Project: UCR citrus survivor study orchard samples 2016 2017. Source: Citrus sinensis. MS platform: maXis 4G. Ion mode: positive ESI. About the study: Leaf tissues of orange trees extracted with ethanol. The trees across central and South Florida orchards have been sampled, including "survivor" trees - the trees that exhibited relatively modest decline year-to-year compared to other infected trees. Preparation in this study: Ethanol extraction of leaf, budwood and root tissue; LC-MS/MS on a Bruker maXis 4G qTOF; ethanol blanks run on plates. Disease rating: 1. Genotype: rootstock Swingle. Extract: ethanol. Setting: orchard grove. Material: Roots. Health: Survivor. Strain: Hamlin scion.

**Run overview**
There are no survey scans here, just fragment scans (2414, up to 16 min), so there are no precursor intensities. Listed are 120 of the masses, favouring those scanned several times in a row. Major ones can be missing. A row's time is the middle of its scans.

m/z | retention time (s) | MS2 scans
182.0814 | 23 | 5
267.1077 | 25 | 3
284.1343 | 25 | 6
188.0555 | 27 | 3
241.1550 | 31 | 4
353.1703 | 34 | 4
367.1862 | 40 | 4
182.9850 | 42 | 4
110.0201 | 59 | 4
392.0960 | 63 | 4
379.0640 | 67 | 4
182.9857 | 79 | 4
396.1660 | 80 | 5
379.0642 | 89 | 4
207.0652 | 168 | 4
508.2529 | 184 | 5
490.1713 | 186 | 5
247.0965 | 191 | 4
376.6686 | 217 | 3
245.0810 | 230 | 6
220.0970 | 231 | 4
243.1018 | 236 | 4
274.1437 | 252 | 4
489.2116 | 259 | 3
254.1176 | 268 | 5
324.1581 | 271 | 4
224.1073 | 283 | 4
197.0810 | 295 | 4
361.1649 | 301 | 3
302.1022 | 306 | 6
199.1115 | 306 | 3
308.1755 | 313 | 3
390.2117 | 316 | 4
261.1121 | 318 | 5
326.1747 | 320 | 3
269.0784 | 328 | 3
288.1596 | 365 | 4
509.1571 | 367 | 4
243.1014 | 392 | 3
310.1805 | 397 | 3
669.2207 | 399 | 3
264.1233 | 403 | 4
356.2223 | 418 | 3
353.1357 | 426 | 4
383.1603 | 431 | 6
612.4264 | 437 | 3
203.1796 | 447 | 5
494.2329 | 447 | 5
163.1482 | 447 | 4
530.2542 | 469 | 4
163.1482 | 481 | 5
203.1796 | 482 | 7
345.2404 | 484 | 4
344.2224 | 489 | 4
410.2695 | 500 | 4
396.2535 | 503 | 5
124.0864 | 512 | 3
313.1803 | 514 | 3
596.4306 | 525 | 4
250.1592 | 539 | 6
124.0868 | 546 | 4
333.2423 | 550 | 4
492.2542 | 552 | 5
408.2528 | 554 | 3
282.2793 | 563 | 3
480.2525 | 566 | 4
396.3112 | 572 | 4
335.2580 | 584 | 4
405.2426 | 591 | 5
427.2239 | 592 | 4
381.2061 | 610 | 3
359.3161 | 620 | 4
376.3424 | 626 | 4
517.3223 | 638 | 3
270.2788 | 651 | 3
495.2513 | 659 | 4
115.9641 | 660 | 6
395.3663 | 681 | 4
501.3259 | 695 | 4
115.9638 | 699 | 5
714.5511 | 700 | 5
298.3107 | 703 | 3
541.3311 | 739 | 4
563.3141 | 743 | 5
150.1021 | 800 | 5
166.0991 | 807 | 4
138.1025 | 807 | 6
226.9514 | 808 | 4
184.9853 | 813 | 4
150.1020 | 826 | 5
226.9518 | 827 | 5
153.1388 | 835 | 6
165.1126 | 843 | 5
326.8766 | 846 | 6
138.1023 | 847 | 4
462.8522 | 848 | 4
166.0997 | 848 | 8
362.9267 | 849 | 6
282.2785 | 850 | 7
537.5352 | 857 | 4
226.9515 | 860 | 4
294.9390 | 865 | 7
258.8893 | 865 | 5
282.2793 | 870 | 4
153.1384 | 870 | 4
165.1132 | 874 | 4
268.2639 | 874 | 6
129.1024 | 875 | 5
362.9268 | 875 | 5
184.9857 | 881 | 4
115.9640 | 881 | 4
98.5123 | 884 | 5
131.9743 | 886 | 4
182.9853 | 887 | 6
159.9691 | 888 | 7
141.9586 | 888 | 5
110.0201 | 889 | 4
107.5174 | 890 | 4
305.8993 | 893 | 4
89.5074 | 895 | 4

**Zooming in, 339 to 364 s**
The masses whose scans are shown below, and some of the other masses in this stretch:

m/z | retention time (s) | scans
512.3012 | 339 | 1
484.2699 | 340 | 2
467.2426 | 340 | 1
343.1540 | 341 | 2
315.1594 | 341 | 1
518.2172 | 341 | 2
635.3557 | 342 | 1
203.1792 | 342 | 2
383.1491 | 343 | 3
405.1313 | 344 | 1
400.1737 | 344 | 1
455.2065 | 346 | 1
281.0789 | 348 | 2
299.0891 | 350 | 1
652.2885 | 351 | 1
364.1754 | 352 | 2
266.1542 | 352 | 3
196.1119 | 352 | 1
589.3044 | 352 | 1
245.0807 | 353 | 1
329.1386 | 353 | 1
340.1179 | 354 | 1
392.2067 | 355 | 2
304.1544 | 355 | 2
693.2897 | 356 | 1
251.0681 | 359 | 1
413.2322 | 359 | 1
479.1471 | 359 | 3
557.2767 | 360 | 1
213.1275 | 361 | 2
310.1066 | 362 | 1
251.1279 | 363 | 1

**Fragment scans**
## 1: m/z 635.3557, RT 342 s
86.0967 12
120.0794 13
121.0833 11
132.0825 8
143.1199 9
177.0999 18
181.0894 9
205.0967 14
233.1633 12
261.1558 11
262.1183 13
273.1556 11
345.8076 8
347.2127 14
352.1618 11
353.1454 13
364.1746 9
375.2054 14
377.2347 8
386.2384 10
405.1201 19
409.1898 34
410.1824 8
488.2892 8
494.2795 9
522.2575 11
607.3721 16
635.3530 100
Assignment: Tentative composition C34H47N6O6+.
Peaks: m/z 86.0967 C5H12N+; m/z 181.0894 C13H11N+•; m/z 205.0967 C11H13N2O2+; m/z 233.1633 C12H19N5+•; m/z 261.1558 C10H21N4O4+; m/z 262.1183 C13H16N3O3+; m/z 273.1556 C11H21N4O4+; m/z 347.2127 C23H27N2O+; m/z 352.1618 C15H22N5O5+; m/z 353.1454 C15H21N4O6+; m/z 375.2054 C22H25N5O+•; m/z 377.2347 C23H29N4O+; m/z 405.1201 C21H17N4O5+; m/z 409.1898 C24H27NO5+•; m/z 410.1824 C21H24N5O4+; m/z 494.2795 C32H36N3O2+; m/z 522.2575 C27H34N6O5+•; m/z 635.3530 C34H47N6O6+ (precursor)
Candidates for C34H46N6O6 [M+H]+, with the chance of each: CC(C)CC1NC(=O)CNC(=O)C(CC(C)C)NC(=O)C(Cc2ccccc2)NC(=O)CNC(=O)C(Cc2ccccc2)NC1=O 0.29; CC(C)CC1NC(=O)CNC(=O)C(Cc2ccccc2)NC(=O)C(CC(C)C)NC(=O)CNC(=O)C(Cc2ccccc2)NC1=O 0.04; other 0.67

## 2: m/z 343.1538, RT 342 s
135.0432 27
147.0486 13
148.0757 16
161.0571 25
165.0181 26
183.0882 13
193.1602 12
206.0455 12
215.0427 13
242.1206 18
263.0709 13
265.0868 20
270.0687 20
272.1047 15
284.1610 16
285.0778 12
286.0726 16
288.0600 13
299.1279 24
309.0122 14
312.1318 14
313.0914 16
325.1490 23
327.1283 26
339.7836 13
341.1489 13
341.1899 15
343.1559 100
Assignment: Tentative composition C20H23O5+. Much of the strong signal is not assigned to this ion.

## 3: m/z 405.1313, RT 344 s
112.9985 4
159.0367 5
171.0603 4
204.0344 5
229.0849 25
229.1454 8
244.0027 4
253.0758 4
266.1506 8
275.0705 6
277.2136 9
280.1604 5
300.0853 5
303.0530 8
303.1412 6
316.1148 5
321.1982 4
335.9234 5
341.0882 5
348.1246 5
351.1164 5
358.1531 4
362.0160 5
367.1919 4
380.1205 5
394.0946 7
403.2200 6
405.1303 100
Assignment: Composition C22H22NaO6+; not identified further. This ion alone may not settle the call.

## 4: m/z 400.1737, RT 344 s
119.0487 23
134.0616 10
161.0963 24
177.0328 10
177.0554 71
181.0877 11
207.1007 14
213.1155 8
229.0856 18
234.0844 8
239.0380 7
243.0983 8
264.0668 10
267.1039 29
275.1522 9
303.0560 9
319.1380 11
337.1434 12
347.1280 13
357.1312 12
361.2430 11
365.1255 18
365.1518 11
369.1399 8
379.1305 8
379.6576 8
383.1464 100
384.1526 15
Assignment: Precursor loses NH3 to 383.1464. By mass alone: 119.0487 C8H7O+.

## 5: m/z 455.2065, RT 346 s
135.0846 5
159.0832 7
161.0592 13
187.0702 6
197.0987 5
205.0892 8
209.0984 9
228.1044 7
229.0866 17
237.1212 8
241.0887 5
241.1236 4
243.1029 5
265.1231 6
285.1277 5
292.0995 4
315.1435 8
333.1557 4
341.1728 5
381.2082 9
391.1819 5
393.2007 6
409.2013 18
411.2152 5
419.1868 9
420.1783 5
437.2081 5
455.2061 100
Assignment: C26H31O7+; most likely C26H30O7 as [M+H]+. No structure assigned.

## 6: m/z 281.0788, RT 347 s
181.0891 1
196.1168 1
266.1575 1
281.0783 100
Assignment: Tentative composition C15H14NaO4+. A better scan would help confirm this.

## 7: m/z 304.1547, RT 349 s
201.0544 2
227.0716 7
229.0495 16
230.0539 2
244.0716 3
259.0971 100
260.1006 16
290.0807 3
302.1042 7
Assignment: Tentative composition C17H22NO4+.
Peaks: m/z 259.0971 C15H15O4+ loss of C2H7N

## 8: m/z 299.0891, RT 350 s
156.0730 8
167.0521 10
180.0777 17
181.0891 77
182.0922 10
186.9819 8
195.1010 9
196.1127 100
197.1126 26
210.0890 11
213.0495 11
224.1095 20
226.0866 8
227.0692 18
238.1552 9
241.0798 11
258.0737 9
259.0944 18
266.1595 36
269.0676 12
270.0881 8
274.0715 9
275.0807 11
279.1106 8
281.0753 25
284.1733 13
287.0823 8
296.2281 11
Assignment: Tentative composition C15H16NaO5+. A better scan would help confirm this. Much of the strong signal is not assigned to this ion.

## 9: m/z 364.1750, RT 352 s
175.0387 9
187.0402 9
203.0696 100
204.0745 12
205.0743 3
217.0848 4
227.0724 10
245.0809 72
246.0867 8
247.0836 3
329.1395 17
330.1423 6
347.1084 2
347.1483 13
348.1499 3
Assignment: C19H26NO6+; most likely C19H22O6 as [M+NH4]+. No structure assigned. Likely class: Coumarins and derivatives.
Peaks: m/z 175.0387 C10H7O3+; m/z 203.0696 C12H11O3+; m/z 245.0809 C14H13O4+; m/z 347.1483 C19H23O6+ loss of NH3
Candidates for C19H22O6 [M+NH4]+, with the chance of each: CC(C)CC(=O)OC1C(O)c2c(ccc3ccc(=O)oc23)OC1(C)C 0.08; CC(C)CC(=O)OC1c2c(ccc3ccc(=O)oc23)OC(C)(C)C1O 0.04; CCC(C)C(=O)OC1c2c(ccc3ccc(=O)oc23)OC(C)(C)C1O 0.03; other 0.85

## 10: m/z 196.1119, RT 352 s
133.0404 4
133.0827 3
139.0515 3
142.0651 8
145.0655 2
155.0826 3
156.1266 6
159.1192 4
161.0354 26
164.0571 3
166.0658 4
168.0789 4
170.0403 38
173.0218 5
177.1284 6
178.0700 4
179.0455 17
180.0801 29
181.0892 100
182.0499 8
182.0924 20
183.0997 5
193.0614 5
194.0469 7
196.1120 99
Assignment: Tentative composition C14H14N+.
Peaks: m/z 142.0651 C10H8N+ loss of C4H6; m/z 166.0658 C12H8N+ loss of C2H6; m/z 180.0801 C13H10N+ loss of CH4; m/z 181.0892 C13H11N+•; m/z 196.1120 C14H14N+ (precursor)

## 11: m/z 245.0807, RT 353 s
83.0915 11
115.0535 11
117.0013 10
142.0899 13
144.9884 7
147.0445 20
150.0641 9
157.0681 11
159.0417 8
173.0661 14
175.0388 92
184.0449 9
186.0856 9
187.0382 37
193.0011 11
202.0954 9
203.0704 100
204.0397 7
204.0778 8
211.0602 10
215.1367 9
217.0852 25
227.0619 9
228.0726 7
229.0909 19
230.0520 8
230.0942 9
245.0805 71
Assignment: Composition C14H13O4+; not identified further.
Peaks: m/z 115.0535 C9H7+; m/z 147.0445 C9H7O2+ loss of C5H6O2; m/z 175.0388 C10H7O3+ loss of C4H6O; m/z 187.0382 C11H7O3+ loss of C3H6O; m/z 203.0704 C12H11O3+ loss of C2H2O; m/z 217.0852 C13H13O3+ loss of CO; m/z 245.0805 C14H13O4+ (precursor)

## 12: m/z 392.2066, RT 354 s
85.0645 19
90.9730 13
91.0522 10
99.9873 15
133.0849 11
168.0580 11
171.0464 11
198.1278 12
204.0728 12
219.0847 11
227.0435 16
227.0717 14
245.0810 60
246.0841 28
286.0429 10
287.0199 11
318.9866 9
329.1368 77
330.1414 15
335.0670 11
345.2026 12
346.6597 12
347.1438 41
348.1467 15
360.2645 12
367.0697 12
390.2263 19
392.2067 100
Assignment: Composition C21H30NO6+; not identified further.

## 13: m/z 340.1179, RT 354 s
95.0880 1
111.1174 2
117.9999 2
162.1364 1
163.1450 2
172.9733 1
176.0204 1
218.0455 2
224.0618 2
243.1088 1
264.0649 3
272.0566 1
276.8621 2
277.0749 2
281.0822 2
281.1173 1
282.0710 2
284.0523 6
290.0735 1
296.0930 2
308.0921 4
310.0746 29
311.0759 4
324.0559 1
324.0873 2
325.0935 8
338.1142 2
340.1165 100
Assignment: Tentative composition C19H18NO5+. A better scan would help confirm this.

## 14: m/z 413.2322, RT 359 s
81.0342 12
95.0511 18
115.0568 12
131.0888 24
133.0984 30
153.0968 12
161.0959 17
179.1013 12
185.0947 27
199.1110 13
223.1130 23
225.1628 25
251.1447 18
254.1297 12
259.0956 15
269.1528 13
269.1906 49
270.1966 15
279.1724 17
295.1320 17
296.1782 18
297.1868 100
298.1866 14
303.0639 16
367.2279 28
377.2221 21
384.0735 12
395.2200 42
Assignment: Composition C25H33O5+; not identified further.

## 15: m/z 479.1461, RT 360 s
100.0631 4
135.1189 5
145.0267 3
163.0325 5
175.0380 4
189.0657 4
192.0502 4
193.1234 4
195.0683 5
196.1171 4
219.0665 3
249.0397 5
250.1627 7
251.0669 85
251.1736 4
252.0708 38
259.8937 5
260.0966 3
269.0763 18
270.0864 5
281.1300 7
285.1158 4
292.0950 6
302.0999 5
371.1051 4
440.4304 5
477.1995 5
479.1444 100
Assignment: Composition C28H24NaO6+; not identified further. A better scan would help confirm this.

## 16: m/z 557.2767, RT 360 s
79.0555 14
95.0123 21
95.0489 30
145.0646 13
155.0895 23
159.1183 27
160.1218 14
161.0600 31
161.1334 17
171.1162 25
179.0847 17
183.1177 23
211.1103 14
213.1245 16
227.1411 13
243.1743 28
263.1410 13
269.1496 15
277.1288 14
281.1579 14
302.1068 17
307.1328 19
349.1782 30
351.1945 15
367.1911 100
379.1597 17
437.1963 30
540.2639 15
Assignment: By mass alone: 145.0646 C10H9O+, 95.0489 C6H7O+, 95.0123 C5H3O2+.

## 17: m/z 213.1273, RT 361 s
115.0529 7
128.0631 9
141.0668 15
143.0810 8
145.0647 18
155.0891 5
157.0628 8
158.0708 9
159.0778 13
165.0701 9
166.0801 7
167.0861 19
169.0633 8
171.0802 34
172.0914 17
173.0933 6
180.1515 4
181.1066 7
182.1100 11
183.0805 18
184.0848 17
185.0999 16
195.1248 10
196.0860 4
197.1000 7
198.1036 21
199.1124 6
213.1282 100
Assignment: Composition C15H17O+; not identified further. A better scan would help confirm this.

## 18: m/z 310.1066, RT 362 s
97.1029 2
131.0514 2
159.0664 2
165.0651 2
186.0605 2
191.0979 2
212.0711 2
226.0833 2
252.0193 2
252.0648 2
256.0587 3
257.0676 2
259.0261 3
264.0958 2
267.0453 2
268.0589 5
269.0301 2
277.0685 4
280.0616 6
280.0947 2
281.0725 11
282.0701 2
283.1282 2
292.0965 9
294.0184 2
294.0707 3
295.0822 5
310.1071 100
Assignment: Tentative composition C18H16NO4+. May be an in-source fragment.

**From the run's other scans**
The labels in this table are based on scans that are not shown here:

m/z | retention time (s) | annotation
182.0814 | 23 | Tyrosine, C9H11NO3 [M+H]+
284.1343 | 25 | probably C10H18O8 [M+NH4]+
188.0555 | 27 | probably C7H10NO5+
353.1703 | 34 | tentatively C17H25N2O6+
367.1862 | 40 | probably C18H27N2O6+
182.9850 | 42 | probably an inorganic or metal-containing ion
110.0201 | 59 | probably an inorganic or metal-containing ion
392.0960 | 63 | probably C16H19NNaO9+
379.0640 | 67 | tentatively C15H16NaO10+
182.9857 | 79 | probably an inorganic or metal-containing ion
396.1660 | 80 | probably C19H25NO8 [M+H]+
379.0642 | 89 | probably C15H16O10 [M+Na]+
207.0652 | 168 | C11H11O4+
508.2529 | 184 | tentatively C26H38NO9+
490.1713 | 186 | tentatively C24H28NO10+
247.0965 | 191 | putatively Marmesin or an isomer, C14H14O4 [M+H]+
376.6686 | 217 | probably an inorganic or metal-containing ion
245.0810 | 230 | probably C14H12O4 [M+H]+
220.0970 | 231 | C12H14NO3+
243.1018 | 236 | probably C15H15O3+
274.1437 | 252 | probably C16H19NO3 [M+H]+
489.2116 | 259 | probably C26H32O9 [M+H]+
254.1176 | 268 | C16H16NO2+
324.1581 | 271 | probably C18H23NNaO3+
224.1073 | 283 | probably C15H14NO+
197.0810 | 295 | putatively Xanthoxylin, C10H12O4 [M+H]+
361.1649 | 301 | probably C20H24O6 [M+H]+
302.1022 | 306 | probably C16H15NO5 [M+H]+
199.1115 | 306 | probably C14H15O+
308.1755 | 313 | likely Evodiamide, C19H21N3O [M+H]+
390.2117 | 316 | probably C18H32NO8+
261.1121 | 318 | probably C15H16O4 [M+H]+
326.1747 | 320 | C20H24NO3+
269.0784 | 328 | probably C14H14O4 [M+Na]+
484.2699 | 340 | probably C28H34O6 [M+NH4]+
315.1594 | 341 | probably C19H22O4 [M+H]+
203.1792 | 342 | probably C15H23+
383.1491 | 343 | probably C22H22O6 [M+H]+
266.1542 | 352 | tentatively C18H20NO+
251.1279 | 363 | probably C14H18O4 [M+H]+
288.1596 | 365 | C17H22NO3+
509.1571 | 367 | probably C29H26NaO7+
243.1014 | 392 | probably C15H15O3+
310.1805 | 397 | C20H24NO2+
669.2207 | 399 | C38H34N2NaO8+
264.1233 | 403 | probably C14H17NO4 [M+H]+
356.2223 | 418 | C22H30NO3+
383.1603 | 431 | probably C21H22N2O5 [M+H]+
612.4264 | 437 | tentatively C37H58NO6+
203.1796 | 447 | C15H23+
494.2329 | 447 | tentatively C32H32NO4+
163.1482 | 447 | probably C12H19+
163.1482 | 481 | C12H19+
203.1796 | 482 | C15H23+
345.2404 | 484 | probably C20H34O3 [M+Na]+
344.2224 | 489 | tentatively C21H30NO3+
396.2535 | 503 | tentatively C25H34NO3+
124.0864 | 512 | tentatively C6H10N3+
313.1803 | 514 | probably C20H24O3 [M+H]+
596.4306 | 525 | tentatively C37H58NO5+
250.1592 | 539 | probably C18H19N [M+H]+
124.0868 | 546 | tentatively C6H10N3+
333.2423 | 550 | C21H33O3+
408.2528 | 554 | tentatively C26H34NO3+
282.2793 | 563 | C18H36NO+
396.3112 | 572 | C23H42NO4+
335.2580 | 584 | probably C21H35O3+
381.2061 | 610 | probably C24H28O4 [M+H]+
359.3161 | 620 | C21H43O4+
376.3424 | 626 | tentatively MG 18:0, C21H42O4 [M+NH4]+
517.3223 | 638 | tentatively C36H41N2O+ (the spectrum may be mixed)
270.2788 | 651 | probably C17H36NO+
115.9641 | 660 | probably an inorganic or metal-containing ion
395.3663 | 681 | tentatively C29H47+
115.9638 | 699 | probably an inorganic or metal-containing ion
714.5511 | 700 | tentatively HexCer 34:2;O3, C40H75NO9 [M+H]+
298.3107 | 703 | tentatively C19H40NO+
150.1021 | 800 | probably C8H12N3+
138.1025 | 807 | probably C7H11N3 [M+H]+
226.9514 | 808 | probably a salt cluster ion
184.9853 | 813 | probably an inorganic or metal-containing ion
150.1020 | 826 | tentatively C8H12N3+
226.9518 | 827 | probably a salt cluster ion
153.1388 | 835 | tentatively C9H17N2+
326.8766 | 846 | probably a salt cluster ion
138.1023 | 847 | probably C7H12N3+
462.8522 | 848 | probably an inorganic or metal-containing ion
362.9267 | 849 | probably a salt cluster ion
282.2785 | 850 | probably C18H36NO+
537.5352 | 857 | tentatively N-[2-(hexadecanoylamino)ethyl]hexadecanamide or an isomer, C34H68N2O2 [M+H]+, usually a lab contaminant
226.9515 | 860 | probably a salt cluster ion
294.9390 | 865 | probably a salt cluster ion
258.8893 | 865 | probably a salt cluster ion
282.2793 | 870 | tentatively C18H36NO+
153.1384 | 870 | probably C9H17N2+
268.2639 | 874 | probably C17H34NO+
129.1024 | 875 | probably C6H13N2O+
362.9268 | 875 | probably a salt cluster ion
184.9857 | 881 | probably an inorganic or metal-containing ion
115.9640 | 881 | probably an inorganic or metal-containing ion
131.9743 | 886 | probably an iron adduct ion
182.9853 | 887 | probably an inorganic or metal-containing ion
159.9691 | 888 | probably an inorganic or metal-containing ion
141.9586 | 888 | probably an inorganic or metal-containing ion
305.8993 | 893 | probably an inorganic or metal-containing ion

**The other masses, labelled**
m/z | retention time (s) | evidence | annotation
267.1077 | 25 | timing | probably [M+H]+ of the molecule that gives 284.1343 (C10H18O8)
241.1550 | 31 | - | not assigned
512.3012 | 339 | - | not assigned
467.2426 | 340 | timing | probably [M+H]+ of the molecule that gives 484.2699 (C28H34O6)
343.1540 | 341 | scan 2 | tentatively C20H23O5+ (the spectrum may be mixed)
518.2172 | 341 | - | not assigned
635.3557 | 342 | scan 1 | tentatively C34H47N6O6+
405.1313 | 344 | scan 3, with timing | probably [M+Na]+ of the molecule that gives 383.1491 (C22H22O6)
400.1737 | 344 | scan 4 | not assigned
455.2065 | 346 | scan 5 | probably C26H30O7 [M+H]+
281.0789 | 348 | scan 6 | tentatively C15H14NaO4+
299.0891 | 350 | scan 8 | tentatively C15H16NaO5+ (the spectrum may be mixed)
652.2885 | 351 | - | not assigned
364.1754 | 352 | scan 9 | probably C19H22O6 [M+NH4]+
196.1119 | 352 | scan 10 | tentatively C14H14N+
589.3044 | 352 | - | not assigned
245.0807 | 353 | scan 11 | C14H13O4+
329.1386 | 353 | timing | probably [M+H-H2O]+ of the molecule that gives 364.1754 (C19H22O6)
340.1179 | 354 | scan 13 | tentatively C19H18NO5+
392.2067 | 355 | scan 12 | probably C21H30NO6+
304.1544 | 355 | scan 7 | tentatively C17H22NO4+
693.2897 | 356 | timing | probably [2M+H]+ of the molecule that gives 364.1754 (C19H22O6)
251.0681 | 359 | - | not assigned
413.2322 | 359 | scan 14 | probably C25H33O5+
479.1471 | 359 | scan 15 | probably C28H24NaO6+
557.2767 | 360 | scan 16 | not assigned
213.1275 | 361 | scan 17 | probably C15H17O+
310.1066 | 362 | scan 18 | tentatively C18H16NO4+
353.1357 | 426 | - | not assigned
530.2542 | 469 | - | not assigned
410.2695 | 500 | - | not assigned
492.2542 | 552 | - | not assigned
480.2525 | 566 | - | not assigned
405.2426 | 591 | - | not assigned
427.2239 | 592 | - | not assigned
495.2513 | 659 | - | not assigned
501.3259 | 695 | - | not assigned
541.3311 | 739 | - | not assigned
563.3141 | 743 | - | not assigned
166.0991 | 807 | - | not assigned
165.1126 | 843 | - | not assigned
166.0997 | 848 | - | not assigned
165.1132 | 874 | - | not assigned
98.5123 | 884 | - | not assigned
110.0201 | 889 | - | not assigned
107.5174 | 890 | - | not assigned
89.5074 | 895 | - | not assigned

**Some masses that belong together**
- At 25 s, 2 masses probably come from one molecule, C10H18O8: 284.1343 [M+NH4]+ and 267.1077 [M+H]+.
- At 340 s, 2 masses probably come from one molecule, C28H34O6: 484.2699 [M+NH4]+ and 467.2426 [M+H]+.
- At 343 s, 2 masses probably come from one molecule, C22H22O6: 383.1491 [M+H]+ and 405.1313 [M+Na]+.
- At 352 s, 3 masses probably come from one molecule, C19H22O6: 364.1754 [M+NH4]+, 329.1386 [M+H-H2O]+ and 693.2897 [2M+H]+.